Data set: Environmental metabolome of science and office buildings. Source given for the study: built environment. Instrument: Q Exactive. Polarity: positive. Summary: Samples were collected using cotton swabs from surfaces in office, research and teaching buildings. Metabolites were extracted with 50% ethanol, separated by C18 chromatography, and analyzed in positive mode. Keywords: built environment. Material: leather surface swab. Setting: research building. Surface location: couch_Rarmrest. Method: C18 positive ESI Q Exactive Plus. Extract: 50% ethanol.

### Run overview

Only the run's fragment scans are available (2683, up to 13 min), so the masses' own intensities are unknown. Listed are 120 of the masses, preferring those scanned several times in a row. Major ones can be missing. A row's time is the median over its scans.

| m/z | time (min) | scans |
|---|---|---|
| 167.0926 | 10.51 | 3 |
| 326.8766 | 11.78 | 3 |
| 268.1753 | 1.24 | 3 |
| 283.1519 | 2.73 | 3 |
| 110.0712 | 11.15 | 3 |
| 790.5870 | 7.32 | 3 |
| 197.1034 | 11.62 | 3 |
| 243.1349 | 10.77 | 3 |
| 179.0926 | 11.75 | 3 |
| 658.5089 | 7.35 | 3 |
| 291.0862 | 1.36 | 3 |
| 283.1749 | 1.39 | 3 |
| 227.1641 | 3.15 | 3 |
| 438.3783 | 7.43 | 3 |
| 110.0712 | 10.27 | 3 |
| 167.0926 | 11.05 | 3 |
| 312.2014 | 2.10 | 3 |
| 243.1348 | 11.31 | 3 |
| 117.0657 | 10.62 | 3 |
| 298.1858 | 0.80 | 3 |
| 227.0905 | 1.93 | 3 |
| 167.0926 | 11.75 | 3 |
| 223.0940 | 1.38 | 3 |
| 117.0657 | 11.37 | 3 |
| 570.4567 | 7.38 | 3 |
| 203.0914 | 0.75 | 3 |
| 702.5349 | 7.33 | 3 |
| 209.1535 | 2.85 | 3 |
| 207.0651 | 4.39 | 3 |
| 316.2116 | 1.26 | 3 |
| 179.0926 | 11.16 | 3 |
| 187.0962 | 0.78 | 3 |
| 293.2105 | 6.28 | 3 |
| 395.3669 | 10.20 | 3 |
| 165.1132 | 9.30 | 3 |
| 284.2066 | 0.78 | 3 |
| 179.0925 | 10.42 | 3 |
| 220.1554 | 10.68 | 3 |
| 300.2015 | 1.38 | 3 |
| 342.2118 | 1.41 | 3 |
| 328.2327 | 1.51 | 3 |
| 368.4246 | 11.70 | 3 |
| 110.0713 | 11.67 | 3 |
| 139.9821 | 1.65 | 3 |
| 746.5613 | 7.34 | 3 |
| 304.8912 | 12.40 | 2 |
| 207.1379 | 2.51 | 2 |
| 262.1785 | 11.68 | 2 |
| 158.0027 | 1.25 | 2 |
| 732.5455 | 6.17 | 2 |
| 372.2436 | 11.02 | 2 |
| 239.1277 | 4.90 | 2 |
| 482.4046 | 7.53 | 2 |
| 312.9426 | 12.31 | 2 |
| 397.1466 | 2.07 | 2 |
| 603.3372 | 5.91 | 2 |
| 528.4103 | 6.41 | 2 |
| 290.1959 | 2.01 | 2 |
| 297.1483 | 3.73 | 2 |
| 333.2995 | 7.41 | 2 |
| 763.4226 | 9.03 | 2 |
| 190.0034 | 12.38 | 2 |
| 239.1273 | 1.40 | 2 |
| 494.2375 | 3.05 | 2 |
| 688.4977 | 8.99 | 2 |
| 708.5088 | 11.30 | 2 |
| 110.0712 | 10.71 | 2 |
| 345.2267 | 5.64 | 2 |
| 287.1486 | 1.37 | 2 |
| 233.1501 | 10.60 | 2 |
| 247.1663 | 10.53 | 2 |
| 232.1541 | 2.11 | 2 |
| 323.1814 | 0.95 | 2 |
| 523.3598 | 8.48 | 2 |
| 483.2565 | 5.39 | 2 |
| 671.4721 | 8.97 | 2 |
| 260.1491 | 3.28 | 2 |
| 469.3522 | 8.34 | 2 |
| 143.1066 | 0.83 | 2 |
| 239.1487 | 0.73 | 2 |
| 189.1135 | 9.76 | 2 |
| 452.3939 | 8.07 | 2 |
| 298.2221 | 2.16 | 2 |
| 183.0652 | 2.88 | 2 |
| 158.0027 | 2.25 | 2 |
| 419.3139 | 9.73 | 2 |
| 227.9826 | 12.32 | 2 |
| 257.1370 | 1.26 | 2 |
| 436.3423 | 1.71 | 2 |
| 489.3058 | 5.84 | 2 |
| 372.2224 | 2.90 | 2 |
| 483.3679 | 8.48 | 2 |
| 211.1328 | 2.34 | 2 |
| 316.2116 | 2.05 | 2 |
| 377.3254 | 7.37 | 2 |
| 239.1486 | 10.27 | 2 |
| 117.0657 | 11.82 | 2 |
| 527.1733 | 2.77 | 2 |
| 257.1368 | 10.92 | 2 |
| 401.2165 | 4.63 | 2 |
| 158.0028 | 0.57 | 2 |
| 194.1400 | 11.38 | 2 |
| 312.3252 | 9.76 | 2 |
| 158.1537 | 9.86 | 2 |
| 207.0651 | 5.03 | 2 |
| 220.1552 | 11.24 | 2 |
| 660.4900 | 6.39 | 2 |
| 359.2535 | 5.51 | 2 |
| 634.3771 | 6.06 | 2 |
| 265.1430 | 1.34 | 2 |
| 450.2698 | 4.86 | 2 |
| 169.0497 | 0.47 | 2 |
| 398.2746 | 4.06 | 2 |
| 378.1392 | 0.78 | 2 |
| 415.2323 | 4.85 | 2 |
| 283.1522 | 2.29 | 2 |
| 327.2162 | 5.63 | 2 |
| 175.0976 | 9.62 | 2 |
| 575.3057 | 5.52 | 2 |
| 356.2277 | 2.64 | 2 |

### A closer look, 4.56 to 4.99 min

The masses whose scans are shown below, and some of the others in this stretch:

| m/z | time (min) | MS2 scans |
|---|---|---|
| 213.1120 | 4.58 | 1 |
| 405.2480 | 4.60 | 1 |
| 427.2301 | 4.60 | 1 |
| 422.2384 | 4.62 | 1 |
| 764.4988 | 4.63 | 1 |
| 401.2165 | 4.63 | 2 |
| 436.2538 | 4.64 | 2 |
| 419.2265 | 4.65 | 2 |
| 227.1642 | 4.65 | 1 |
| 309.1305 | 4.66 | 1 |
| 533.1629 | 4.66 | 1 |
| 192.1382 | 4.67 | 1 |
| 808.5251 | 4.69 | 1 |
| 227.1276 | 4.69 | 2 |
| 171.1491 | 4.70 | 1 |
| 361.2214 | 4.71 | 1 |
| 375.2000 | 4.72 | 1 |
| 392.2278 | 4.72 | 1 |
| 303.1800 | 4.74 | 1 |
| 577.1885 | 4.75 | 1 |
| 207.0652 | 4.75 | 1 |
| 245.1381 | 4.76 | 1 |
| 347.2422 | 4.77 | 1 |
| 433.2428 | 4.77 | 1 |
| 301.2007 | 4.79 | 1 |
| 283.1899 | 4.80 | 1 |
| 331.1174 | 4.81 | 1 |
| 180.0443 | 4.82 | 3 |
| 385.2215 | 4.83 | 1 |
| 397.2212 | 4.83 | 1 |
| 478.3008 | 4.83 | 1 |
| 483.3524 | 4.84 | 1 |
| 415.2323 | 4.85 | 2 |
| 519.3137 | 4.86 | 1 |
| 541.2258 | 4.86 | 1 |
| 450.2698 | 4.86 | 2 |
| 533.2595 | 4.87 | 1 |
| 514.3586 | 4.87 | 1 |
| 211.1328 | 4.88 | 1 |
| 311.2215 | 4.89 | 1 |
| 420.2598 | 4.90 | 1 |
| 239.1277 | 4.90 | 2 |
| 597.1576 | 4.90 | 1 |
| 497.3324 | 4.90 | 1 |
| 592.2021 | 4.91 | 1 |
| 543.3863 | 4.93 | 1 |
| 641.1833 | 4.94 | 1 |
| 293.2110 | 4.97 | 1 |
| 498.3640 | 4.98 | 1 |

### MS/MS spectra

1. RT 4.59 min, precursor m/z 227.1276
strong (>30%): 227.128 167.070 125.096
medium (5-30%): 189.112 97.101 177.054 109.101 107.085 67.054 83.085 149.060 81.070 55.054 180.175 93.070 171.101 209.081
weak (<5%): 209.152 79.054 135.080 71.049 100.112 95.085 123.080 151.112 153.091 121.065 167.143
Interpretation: Composition C12H19O4+; not identified further. Possibly formed in the source.
Annotated peaks:
227.128 precursor
189.112 C9H17O4+ (C3H2 lost)
171.101 C9H15O3+ (C3H4O lost)
167.070 C9H11O3+ (C3H8O lost)
153.091 C9H13O2+ (C3H6O2 lost)
151.112 C10H15O+ (C2H4O3 lost)
149.060 C9H9O2+
135.080 C9H11O+ (C3H8O3 lost)
125.096 C8H13O+
123.080 C8H11O+
121.065 C8H9O+
109.101 C8H13+
107.085 C8H11+
97.101 C7H13+
95.085 C7H11+
93.070 C7H9+
83.085 C6H11+
81.070 C6H9+
79.054 C6H7+
71.049 C4H7O+
67.054 C5H7+
55.054 C4H7+

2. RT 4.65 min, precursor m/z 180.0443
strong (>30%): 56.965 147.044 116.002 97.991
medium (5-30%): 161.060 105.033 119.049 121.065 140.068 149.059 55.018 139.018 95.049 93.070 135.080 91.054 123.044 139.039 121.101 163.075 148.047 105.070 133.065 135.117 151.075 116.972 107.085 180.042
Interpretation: Reads as calcium adduct ion (CaC6H10N3O+). A better scan would help confirm this.

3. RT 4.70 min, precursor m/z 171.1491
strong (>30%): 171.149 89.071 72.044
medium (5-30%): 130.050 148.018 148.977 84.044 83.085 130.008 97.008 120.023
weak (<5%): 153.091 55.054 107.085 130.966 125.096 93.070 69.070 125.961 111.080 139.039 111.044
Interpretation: Ion C9H19N2O+, likely [M+H]+ of C9H18N2O; structure open.
Annotated peaks:
171.149 precursor
125.096 C8H13O+ (CH6N2 lost)
111.080 C7H11O+ (C2H8N2 lost)
107.085 C8H11+
93.070 C7H9+
89.071 C3H9N2O+ (C6H10 lost)
84.044 C4H6NO+ (C5H13N lost)
83.085 C6H11+ (C3H8N2O lost)
72.044 C3H6NO+ (C6H13N lost)
69.070 C5H9+
55.054 C4H7+
Candidates for C9H18N2O [M+H]+, with the chance of each:
14% 3-Cyclohexyl-1,1-dimethylurea, CN(C)C(=O)NC1CCCCC1
86% something else

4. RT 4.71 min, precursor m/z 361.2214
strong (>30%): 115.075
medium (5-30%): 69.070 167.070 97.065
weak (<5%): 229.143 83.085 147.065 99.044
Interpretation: Candidate ion formulas, none certain: C18H33O7+, score 0.80. Top candidate: [M+H]+ of C18H32O7. Assuming C18H33O7+: assigned product ions: 229.143 C12H21O4+, 167.070 C9H11O3+, 147.065 C6H11O4+, 115.075 C6H11O2+, 99.044 C5H7O2+, 97.065 C6H9O+, 83.085 C6H11+, 69.070 C5H9+.

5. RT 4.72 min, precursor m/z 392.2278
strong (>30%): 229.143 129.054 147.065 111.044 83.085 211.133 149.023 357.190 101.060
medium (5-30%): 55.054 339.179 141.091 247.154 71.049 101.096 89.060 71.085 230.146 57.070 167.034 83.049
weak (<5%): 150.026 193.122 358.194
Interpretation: Ion C18H34NO8+, likely [M+NH4]+ of C18H30O8; structure open.
Annotated peaks:
357.190 C18H29O7+ (H2O + NH3 lost)
339.179 C18H27O6+ (2 H2O + NH3 lost)
247.154 C12H23O5+
229.143 C12H21O4+
211.133 C12H19O3+
193.122 C12H17O2+
167.034 C8H7O4+
149.023 C8H5O3+
147.065 C6H11O4+
141.091 C8H13O2+
129.054 C6H9O3+
111.044 C6H7O2+
101.096 C6H13O+
101.060 C5H9O2+
89.060 C4H9O2+
83.085 C6H11+
83.049 C5H7O+
71.085 C5H11+
71.049 C4H7O+
57.070 C4H9+
55.054 C4H7+
Candidates for C18H30O8 [M+NH4]+, with the chance of each:
16% 6-[6-(5-carboxypentanoyloxy)hexoxy]-6-oxohexanoic acid, O=C(O)CCCCC(=O)OCCCCCCOC(=O)CCCCC(=O)O
4% 6-[4-(5-carboxypentanoyloxy)hexoxy]-6-oxohexanoic acid, CCC(CCCOC(=O)CCCCC(=O)O)OC(=O)CCCCC(=O)O
4% CC(CCCOC(=O)CCCCC(=O)O)COC(=O)CCCCC(=O)O
4% 6-[5-(5-carboxypentanoyloxy)hexoxy]-6-oxohexanoic acid, CC(CCCCOC(=O)CCCCC(=O)O)OC(=O)CCCCC(=O)O
3% CC(CCOC(=O)CCCCC(=O)O)CCOC(=O)CCCCC(=O)O
69% something else

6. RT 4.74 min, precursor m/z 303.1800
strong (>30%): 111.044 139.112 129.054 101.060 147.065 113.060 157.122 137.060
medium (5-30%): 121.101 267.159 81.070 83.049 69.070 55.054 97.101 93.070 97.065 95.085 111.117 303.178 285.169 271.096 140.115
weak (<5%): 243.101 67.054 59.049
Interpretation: Composition C15H27O6+; not identified further.
Annotated peaks:
303.178 precursor
285.169 C15H25O5+ (H2O lost)
267.159 C15H23O4+ (2 H2O lost)
157.122 C9H17O2+
147.065 C6H11O4+
139.112 C9H15O+
137.060 C8H9O2+
129.054 C6H9O3+
121.101 C9H13+
113.060 C6H9O2+
111.117 C8H15+
111.044 C6H7O2+
101.060 C5H9O2+
97.101 C7H13+
97.065 C6H9O+
95.085 C7H11+
93.070 C7H9+
83.049 C5H7O+
81.070 C6H9+
69.070 C5H9+
67.054 C5H7+
59.049 C3H7O+
55.054 C4H7+

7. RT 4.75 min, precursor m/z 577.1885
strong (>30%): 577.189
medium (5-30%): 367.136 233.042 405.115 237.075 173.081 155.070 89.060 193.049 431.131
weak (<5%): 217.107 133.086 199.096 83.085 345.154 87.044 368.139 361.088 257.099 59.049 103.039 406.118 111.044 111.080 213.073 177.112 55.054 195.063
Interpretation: Ion C26H34NaO13+, likely [M+Na]+ of C26H34O13; structure open.
Annotated peaks:
577.189 precursor
431.131 C20H24NaO9+
405.115 C18H22NaO9+
367.136 C16H24NaO8+
361.088 C16H18NaO8+
345.154 C16H25O8+
257.099 C10H18NaO6+
237.075 C12H13O5+
233.042 C10H10NaO5+
217.107 C10H17O5+
213.073 C8H14NaO5+
199.096 C10H15O4+
195.063 C8H12NaO4+
193.049 C10H9O4+
177.112 C8H17O4+
173.081 C8H13O4+
155.070 C8H11O3+
133.086 C6H13O3+
111.080 C7H11O+
111.044 C6H7O2+
103.039 C4H7O3+
89.060 C4H9O2+
87.044 C4H7O2+
83.085 C6H11+
59.049 C3H7O+
55.054 C4H7+

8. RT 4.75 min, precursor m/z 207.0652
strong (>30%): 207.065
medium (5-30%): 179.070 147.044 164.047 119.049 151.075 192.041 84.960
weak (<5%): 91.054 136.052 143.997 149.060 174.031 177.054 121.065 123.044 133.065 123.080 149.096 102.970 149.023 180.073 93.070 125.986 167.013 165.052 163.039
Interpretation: Ion C11H11O4+, likely [M+H]+ of C11H10O4; structure open.
Annotated peaks:
207.065 precursor
192.041 C10H8O4+•
179.070 C10H11O3+ (CO lost)
177.054 C10H9O3+ (CH2O lost)
174.031 C10H6O3+•
164.047 C9H8O3+•
163.039 C9H7O3+ (C2H4O lost)
151.075 C9H11O2+ (C2O2 lost)
149.060 C9H9O2+ (C2H2O2 lost)
149.023 C8H5O3+ (C3H6O lost)
147.044 C9H7O2+ (C2H4O2 lost)
136.052 C8H8O2+•
133.065 C9H9O+ (C2H2O3 lost)
123.080 C8H11O+ (C3O3 lost)
123.044 C7H7O2+ (C4H4O2 lost)
121.065 C8H9O+ (C3H2O3 lost)
119.049 C8H7O+ (C3H4O3 lost)
93.070 C7H9+
91.054 C7H7+

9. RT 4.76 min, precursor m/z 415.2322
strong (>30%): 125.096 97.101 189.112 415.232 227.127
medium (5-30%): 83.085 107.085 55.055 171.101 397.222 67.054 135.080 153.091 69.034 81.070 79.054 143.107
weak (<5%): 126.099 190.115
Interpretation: Composition C21H35O8+; not identified further.
Annotated peaks:
415.232 precursor
397.222 C21H33O7+ (H2O lost)
227.127 C12H19O4+
189.112 C9H17O4+
171.101 C9H15O3+
153.091 C9H13O2+
143.107 C8H15O2+
135.080 C9H11O+
125.096 C8H13O+
107.085 C8H11+
97.101 C7H13+
83.085 C6H11+
81.070 C6H9+
79.054 C6H7+
69.034 C4H5O+
67.054 C5H7+
55.055 C4H7+

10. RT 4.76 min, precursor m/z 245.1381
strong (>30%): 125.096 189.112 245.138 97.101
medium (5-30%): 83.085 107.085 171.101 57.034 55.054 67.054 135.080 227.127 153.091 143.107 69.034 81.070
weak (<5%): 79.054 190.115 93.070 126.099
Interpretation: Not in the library, but it fragments like Diethyl 2-methyl-3-oxosuccinate (CCOC(=O)C(=O)C(C)C(=O)OCC) offset by +42.0470 = +C3H6. 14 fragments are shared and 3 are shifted. That gives C12H20O5 ([M+H]+). The scaffold is a hypothesis.
Annotated peaks:
245.138 precursor
189.112 C9H17O4+ (C3H4O lost)
171.101 C9H15O3+ (C3H6O2 lost)
153.091 C9H13O2+ (C3H8O3 lost)
135.080 C9H11O+
125.096 C8H13O+
107.085 C8H11+
97.101 C7H13+
93.070 C7H9+
83.085 C6H11+
81.070 C6H9+
79.054 C6H7+
69.034 C4H5O+
67.054 C5H7+
57.034 C3H5O+
55.054 C4H7+

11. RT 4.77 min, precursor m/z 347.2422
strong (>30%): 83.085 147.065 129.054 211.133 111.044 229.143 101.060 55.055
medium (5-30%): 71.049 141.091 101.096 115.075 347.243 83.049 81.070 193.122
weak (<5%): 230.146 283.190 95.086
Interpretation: Ion C18H35O6+, likely [M+H]+ of C18H34O6; structure open. Class: Fatty Acyls.
Annotated peaks:
347.243 precursor
283.190 C16H27O4+
229.143 C12H21O4+
147.065 C6H11O4+
141.091 C8H13O2+
129.054 C6H9O3+
115.075 C6H11O2+
111.044 C6H7O2+
101.096 C6H13O+
101.060 C5H9O2+
95.086 C7H11+
83.085 C6H11+
83.049 C5H7O+
81.070 C6H9+
71.049 C4H7O+
55.055 C4H7+
Candidates for C18H34O6 [M+H]+, with the chance of each:
29% bis(3-hydroxyhexyl) hexanedioate, CCCC(O)CCOC(=O)CCCCC(=O)OCCC(O)CCC
14% bis(4-hydroxyhexyl) hexanedioate, CCC(O)CCCOC(=O)CCCCC(=O)OCCCC(O)CC
5% bis(6-hydroxyhexyl) hexanedioate, O=C(CCCCC(=O)OCCCCCCO)OCCCCCCO
4% bis(5-hydroxyhexyl) hexanedioate, CC(O)CCCCOC(=O)CCCCC(=O)OCCCCC(C)O
3% bis(5-hydroxy-3-methylpentyl) hexanedioate, CC(CCO)CCOC(=O)CCCCC(=O)OCCC(C)CCO
45% something else

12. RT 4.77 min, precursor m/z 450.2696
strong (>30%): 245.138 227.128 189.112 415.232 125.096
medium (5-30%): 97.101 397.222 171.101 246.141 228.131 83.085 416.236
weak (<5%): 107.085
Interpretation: Ion formula probably C21H40NO9+.
Annotated peaks:
415.232 C21H35O8+ (H2O + NH3 lost)
397.222 C21H33O7+ (2 H2O + NH3 lost)
245.138 C12H21O5+
227.128 C12H19O4+
189.112 C9H17O4+
171.101 C9H15O3+
125.096 C8H13O+
107.085 C8H11+
97.101 C7H13+
83.085 C6H11+

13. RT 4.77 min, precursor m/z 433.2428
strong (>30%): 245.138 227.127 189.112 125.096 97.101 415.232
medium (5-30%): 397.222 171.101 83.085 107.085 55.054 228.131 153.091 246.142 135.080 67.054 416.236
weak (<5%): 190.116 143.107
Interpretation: Ion formula probably C21H37O9+.
Annotated peaks:
415.232 C21H35O8+ (H2O lost)
397.222 C21H33O7+ (2 H2O lost)
245.138 C12H21O5+
227.127 C12H19O4+
189.112 C9H17O4+
171.101 C9H15O3+
153.091 C9H13O2+
143.107 C8H15O2+
135.080 C9H11O+
125.096 C8H13O+
107.085 C8H11+
97.101 C7H13+
83.085 C6H11+
67.054 C5H7+
55.054 C4H7+

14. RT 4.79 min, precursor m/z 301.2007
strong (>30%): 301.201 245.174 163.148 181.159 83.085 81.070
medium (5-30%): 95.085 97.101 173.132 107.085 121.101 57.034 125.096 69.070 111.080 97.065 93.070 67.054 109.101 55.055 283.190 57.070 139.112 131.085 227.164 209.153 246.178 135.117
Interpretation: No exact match. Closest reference: Brassylic acid, O=C(O)CCCCCCCCCCCC(=O)O ([M+H]+ 245.1747), shifted by +56.0262 (+C3H4O). 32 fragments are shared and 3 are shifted. Likely C16H28O5, observed as [M+H]+. The formula is firmer than the structure.
Annotated peaks:
301.201 precursor
283.190 C16H27O4+ (H2O lost)
245.174 C13H25O4+ (C3H4O lost)
227.164 C13H23O3+ (C3H6O2 lost)
209.153 C13H21O2+ (C3H8O3 lost)
181.159 C12H21O+
173.132 C13H17+
163.148 C12H19+
139.112 C9H15O+
135.117 C10H15+
131.085 C10H11+
125.096 C8H13O+
121.101 C9H13+
111.080 C7H11O+
109.101 C8H13+
107.085 C8H11+
97.101 C7H13+
97.065 C6H9O+
95.085 C7H11+
93.070 C7H9+
83.085 C6H11+
81.070 C6H9+
69.070 C5H9+
67.054 C5H7+
57.070 C4H9+
55.055 C4H7+

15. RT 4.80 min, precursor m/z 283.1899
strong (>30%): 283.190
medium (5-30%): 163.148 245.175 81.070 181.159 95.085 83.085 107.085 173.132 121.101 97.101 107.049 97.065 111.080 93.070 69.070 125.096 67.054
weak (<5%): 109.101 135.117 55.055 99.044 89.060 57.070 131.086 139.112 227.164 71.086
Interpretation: Comes out with scan 14, and together they fit one molecule, C16H28O5, as [M+H]+ there and [M+H-H2O]+ here. That would make the ion C16H27O4+.
Annotated peaks:
283.190 precursor
227.164 C13H23O3+ (C3H4O lost)
181.159 C12H21O+
163.148 C12H19+
139.112 C9H15O+
135.117 C10H15+
125.096 C8H13O+
121.101 C9H13+
111.080 C7H11O+
109.101 C8H13+
107.085 C8H11+
97.101 C7H13+
97.065 C6H9O+
95.085 C7H11+
93.070 C7H9+
83.085 C6H11+
81.070 C6H9+
71.086 C5H11+
69.070 C5H9+
67.054 C5H7+
57.070 C4H9+
55.055 C4H7+

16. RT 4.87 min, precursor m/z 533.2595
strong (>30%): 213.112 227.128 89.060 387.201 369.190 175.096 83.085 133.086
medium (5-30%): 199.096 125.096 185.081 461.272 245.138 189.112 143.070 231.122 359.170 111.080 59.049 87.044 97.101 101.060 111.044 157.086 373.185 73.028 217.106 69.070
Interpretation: Ion formula probably C25H41O12+.
Annotated peaks:
461.272 C23H41O9+ (C2O3 lost)
387.201 C19H31O8+
373.185 C18H29O8+
369.190 C19H29O7+
359.170 C17H27O8+
245.138 C12H21O5+
231.122 C11H19O5+
227.128 C12H19O4+
217.106 C10H17O5+
213.112 C11H17O4+
199.096 C10H15O4+
189.112 C9H17O4+
185.081 C9H13O4+
175.096 C8H15O4+
157.086 C8H13O3+
143.070 C7H11O3+
133.086 C6H13O3+
125.096 C8H13O+
111.080 C7H11O+
111.044 C6H7O2+
101.060 C5H9O2+
97.101 C7H13+
89.060 C4H9O2+
87.044 C4H7O2+
83.085 C6H11+
73.028 C3H5O2+
69.070 C5H9+
59.049 C3H7O+

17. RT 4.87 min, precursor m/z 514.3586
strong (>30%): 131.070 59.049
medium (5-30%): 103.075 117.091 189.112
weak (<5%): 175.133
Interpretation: Ion C24H52NO10+, likely [M+NH4]+ of C24H48O10; structure open.
Annotated peaks:
189.112 C9H17O4+
175.133 C9H19O3+
131.070 C6H11O3+
117.091 C6H13O2+
103.075 C5H11O2+
59.049 C3H7O+
Candidates for C24H48O10 [M+NH4]+, with the chance of each:
16% CC(O)COC(C)COC(C)COC(C)COC(C)COC(C)COC(C)COC(C)C(=O)O (in silico)
8% CC(O)COC(C)COC(C)COC(C)C(=O)OC(C)COC(C)COC(C)COC(C)CO
4% CC(O)COC(C)COC(C)COC(C)COC(C)COC(C)COC(C)COCCC(=O)O
72% something else

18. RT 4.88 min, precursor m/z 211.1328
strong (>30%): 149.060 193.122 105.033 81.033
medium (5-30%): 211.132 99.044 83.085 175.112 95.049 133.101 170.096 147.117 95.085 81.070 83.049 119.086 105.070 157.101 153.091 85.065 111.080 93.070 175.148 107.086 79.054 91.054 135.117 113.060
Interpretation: Composition C12H19O3+; not identified further.
Annotated peaks:
211.132 precursor
193.122 C12H17O2+ (H2O lost)
175.112 C12H15O+ (2 H2O lost)
157.101 C12H13+ (3 H2O lost)
153.091 C9H13O2+ (C3H6O lost)
149.060 C9H9O2+
147.117 C11H15+ (CH2O2 + H2O lost)
135.117 C10H15+ (C2H4O3 lost)
133.101 C10H13+ (C2H6O3 lost)
119.086 C9H11+ (C3H8O3 lost)
113.060 C6H9O2+ (C6H10O lost)
111.080 C7H11O+
107.086 C8H11+
105.070 C8H9+
105.033 C7H5O+
99.044 C5H7O2+
95.085 C7H11+
95.049 C6H7O+
93.070 C7H9+
91.054 C7H7+
85.065 C5H9O+
83.085 C6H11+
83.049 C5H7O+
81.070 C6H9+
81.033 C5H5O+
79.054 C6H7+

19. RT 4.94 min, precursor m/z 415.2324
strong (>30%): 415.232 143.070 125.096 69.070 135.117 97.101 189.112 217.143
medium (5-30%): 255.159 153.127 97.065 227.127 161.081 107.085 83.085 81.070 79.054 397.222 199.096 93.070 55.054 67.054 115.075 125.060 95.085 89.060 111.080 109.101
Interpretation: Composition C21H35O8+; not identified further.
Annotated peaks:
415.232 precursor
397.222 C21H33O7+ (H2O lost)
255.159 C14H23O4+
227.127 C12H19O4+
217.143 C11H21O4+
199.096 C10H15O4+
189.112 C9H17O4+
161.081 C7H13O4+
153.127 C10H17O+
143.070 C7H11O3+
135.117 C10H15+
125.096 C8H13O+
125.060 C7H9O2+
115.075 C6H11O2+
111.080 C7H11O+
109.101 C8H13+
107.085 C8H11+
97.101 C7H13+
97.065 C6H9O+
95.085 C7H11+
93.070 C7H9+
89.060 C4H9O2+
83.085 C6H11+
81.070 C6H9+
79.054 C6H7+
69.070 C5H9+
67.054 C5H7+
55.054 C4H7+

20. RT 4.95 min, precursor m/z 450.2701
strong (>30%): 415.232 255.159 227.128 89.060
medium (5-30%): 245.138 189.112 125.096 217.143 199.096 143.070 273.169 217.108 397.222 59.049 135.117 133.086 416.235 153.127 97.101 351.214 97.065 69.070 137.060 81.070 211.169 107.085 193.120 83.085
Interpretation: Ion formula probably C21H40NO9+.
Annotated peaks:
415.232 C21H35O8+ (H2O + NH3 lost)
397.222 C21H33O7+ (2 H2O + NH3 lost)
273.169 C14H25O5+
255.159 C14H23O4+
245.138 C12H21O5+
227.128 C12H19O4+
217.143 C11H21O4+
217.108 C10H17O5+
211.169 C13H23O2+
199.096 C10H15O4+
189.112 C9H17O4+
153.127 C10H17O+
143.070 C7H11O3+
137.060 C8H9O2+
135.117 C10H15+
133.086 C6H13O3+
125.096 C8H13O+
107.085 C8H11+
97.101 C7H13+
97.065 C6H9O+
89.060 C4H9O2+
83.085 C6H11+
81.070 C6H9+
69.070 C5H9+
59.049 C3H7O+

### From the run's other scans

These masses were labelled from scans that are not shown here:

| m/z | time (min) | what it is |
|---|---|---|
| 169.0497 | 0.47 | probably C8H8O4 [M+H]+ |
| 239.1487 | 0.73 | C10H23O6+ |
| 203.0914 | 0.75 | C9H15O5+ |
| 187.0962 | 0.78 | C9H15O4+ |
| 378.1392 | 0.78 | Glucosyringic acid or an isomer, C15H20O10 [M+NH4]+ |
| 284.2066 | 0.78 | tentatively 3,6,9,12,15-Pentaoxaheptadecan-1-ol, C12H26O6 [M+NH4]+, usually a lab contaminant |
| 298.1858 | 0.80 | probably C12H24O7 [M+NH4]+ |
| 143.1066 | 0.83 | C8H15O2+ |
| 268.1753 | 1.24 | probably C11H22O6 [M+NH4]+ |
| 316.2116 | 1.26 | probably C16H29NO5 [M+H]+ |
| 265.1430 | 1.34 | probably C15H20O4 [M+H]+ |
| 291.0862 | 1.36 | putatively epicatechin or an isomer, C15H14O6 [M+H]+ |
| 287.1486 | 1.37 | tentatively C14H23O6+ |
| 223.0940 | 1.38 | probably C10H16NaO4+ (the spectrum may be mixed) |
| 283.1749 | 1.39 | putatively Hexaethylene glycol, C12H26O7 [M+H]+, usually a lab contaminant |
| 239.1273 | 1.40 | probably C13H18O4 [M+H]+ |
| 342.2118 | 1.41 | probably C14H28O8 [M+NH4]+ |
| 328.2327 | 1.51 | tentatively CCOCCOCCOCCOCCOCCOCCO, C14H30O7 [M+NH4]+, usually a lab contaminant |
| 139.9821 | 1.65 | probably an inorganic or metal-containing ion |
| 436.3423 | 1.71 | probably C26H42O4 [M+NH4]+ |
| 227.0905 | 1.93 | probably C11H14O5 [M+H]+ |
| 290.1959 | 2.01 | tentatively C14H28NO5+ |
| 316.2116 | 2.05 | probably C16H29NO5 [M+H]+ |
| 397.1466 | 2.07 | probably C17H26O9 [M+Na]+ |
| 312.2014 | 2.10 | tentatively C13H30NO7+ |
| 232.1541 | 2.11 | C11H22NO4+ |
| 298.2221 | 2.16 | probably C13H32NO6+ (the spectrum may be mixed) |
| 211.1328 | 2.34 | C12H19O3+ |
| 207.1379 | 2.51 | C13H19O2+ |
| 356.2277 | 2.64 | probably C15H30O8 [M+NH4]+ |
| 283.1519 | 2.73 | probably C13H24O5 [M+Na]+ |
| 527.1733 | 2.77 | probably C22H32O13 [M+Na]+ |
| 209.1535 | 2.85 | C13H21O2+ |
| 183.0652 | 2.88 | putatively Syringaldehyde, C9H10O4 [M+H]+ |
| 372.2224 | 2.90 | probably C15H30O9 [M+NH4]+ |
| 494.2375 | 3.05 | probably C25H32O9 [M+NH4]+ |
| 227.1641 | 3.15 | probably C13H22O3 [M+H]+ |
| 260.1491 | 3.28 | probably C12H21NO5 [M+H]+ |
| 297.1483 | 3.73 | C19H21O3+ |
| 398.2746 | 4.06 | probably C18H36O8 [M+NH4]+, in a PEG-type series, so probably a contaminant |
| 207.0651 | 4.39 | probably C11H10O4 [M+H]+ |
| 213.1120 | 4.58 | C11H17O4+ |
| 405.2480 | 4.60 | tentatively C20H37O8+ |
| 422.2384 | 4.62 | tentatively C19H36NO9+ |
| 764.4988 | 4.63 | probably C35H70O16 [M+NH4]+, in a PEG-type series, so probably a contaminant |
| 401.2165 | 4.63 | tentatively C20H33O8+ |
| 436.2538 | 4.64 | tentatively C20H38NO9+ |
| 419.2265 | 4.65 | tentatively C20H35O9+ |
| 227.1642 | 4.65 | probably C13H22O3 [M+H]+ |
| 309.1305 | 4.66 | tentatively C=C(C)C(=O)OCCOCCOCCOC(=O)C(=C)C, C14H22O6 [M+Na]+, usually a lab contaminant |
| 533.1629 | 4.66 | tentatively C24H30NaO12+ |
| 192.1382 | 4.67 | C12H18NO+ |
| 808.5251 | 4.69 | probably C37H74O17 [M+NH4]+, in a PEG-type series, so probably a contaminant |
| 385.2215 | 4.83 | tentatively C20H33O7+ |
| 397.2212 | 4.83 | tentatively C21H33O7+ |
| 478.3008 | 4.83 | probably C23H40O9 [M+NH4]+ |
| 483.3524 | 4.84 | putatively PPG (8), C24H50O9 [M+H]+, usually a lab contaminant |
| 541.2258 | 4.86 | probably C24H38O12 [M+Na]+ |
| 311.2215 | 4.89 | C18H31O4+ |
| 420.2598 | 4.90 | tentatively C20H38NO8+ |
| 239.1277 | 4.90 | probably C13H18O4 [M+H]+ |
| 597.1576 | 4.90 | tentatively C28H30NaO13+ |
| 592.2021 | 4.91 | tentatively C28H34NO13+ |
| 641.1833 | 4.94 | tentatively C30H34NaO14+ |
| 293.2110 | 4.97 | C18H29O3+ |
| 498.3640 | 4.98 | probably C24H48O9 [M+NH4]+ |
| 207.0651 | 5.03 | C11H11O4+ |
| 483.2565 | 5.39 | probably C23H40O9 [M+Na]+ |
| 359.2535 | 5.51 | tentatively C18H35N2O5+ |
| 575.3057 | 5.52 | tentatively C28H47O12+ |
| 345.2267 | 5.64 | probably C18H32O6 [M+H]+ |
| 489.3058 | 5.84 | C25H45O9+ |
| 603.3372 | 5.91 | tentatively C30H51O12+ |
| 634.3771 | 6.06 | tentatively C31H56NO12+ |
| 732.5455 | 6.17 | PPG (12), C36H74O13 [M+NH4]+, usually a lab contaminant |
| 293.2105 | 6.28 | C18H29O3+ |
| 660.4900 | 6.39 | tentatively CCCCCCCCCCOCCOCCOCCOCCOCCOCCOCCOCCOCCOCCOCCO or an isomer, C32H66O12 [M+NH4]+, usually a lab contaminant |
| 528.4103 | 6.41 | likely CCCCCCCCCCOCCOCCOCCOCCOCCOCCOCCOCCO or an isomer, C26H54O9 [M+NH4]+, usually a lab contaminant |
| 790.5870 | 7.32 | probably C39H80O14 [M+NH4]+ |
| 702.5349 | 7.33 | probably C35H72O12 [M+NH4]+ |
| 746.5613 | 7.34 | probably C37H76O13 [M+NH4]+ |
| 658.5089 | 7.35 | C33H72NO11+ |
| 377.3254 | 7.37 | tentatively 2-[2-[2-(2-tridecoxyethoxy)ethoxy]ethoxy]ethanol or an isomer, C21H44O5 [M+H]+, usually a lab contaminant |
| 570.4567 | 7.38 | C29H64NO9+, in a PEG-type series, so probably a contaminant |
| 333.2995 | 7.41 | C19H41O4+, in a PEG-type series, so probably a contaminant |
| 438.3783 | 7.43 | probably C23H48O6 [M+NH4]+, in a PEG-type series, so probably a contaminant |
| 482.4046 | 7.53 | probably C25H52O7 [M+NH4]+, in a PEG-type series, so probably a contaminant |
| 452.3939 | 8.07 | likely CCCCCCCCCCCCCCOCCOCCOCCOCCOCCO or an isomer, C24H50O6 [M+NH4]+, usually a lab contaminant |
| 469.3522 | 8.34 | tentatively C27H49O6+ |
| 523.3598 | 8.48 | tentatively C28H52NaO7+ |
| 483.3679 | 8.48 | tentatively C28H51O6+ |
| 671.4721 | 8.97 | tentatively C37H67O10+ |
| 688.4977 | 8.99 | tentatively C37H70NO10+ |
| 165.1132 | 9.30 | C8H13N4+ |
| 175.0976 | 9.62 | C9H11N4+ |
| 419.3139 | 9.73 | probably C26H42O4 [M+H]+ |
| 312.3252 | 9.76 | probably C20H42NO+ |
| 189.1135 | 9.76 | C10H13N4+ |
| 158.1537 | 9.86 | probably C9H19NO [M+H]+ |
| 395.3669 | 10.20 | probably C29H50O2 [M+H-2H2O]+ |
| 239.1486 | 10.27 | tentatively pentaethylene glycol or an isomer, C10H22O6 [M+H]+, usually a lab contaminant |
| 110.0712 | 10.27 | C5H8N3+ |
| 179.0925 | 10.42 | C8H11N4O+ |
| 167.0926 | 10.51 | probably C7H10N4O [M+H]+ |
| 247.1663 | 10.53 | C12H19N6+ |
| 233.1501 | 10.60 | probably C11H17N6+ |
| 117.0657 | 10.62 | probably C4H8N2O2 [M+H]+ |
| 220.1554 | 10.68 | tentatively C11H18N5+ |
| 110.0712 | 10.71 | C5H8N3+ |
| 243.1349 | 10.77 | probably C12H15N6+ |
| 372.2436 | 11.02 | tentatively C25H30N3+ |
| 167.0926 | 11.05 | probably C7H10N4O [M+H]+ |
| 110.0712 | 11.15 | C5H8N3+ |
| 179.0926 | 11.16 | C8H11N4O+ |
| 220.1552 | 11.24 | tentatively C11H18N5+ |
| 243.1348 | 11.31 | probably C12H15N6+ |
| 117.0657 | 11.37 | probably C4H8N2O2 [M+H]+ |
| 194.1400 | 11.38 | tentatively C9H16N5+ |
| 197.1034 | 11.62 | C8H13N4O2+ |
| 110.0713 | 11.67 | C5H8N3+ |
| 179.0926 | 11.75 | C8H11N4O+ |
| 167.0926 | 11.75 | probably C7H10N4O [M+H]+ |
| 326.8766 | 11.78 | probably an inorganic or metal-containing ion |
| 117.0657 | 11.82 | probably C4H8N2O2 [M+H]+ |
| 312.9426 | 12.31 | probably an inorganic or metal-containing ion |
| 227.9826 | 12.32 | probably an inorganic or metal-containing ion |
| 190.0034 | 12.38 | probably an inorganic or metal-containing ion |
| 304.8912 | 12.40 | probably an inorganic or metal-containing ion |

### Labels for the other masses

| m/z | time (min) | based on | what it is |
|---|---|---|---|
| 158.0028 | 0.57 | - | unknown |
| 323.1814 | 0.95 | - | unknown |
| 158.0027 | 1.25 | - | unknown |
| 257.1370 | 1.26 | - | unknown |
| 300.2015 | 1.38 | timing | probably [M+NH4]+ of the molecule that gives 283.1749 (putatively Hexaethylene glycol), usually a lab contaminant |
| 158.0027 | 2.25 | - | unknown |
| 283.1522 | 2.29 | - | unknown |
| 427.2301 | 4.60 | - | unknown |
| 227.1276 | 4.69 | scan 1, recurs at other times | C12H19O4+ (perhaps background, or a peak's tail) |
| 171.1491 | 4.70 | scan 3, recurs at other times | probably C9H18N2O [M+H]+ (perhaps background, or a peak's tail) |
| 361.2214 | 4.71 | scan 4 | unknown |
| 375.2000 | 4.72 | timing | probably [M+H]+ of the molecule that gives 392.2278 (C18H30O8) |
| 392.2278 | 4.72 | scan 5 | probably C18H30O8 [M+NH4]+ |
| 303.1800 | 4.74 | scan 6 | C15H27O6+ |
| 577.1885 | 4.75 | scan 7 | probably C26H34O13 [M+Na]+ |
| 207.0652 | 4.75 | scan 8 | probably C11H10O4 [M+H]+ |
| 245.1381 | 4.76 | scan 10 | probably C12H20O5 [M+H]+ |
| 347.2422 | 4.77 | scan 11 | probably C18H34O6 [M+H]+ |
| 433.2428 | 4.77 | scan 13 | tentatively C21H37O9+ |
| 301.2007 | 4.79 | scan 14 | probably C16H28O5 [M+H]+ |
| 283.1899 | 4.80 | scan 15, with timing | probably [M+H-H2O]+ of the molecule that gives 301.2007 (C16H28O5) |
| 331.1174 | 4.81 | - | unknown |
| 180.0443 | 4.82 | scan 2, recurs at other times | probably a calcium adduct ion (perhaps background, or a peak's tail) |
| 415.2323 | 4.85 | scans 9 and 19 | C21H35O8+ |
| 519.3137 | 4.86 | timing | probably [M+Na]+ of the molecule that gives 514.3586 (C24H48O10) |
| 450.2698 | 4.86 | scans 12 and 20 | tentatively C21H40NO9+ |
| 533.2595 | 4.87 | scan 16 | tentatively C25H41O12+ |
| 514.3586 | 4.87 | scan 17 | probably C24H48O10 [M+NH4]+ |
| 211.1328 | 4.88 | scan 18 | C12H19O3+ |
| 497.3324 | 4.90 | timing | probably [M+H]+ of the molecule that gives 514.3586 (C24H48O10) |
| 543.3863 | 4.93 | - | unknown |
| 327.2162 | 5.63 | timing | probably [M+H-H2O]+ of the molecule that gives 345.2267 (C18H32O6) |
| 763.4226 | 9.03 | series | probably an ethoxylated polymer, in a series with steps of C2H4O |
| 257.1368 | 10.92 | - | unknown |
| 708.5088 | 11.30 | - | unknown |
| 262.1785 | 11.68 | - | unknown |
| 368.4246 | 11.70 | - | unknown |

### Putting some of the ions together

- At 1.39 min, 2 masses probably come from one molecule, putatively Hexaethylene glycol (C12H26O7), usually a lab contaminant: 283.1749 [M+H]+ and 300.2015 [M+NH4]+.
- At 4.72 min, 2 masses probably come from one molecule, C18H30O8: 392.2278 [M+NH4]+ and 375.2000 [M+H]+.
- At 4.79 min, 2 masses probably come from one molecule, C16H28O5: 301.2007 [M+H]+ and 283.1899 [M+H-H2O]+.
- At 4.87 min, 3 masses probably come from one molecule, C24H48O10: 514.3586 [M+NH4]+, 497.3324 [M+H]+ and 519.3137 [M+Na]+.
- At 5.64 min, 2 masses probably come from one molecule, C18H32O6: 345.2267 [M+H]+ and 327.2162 [M+H-H2O]+.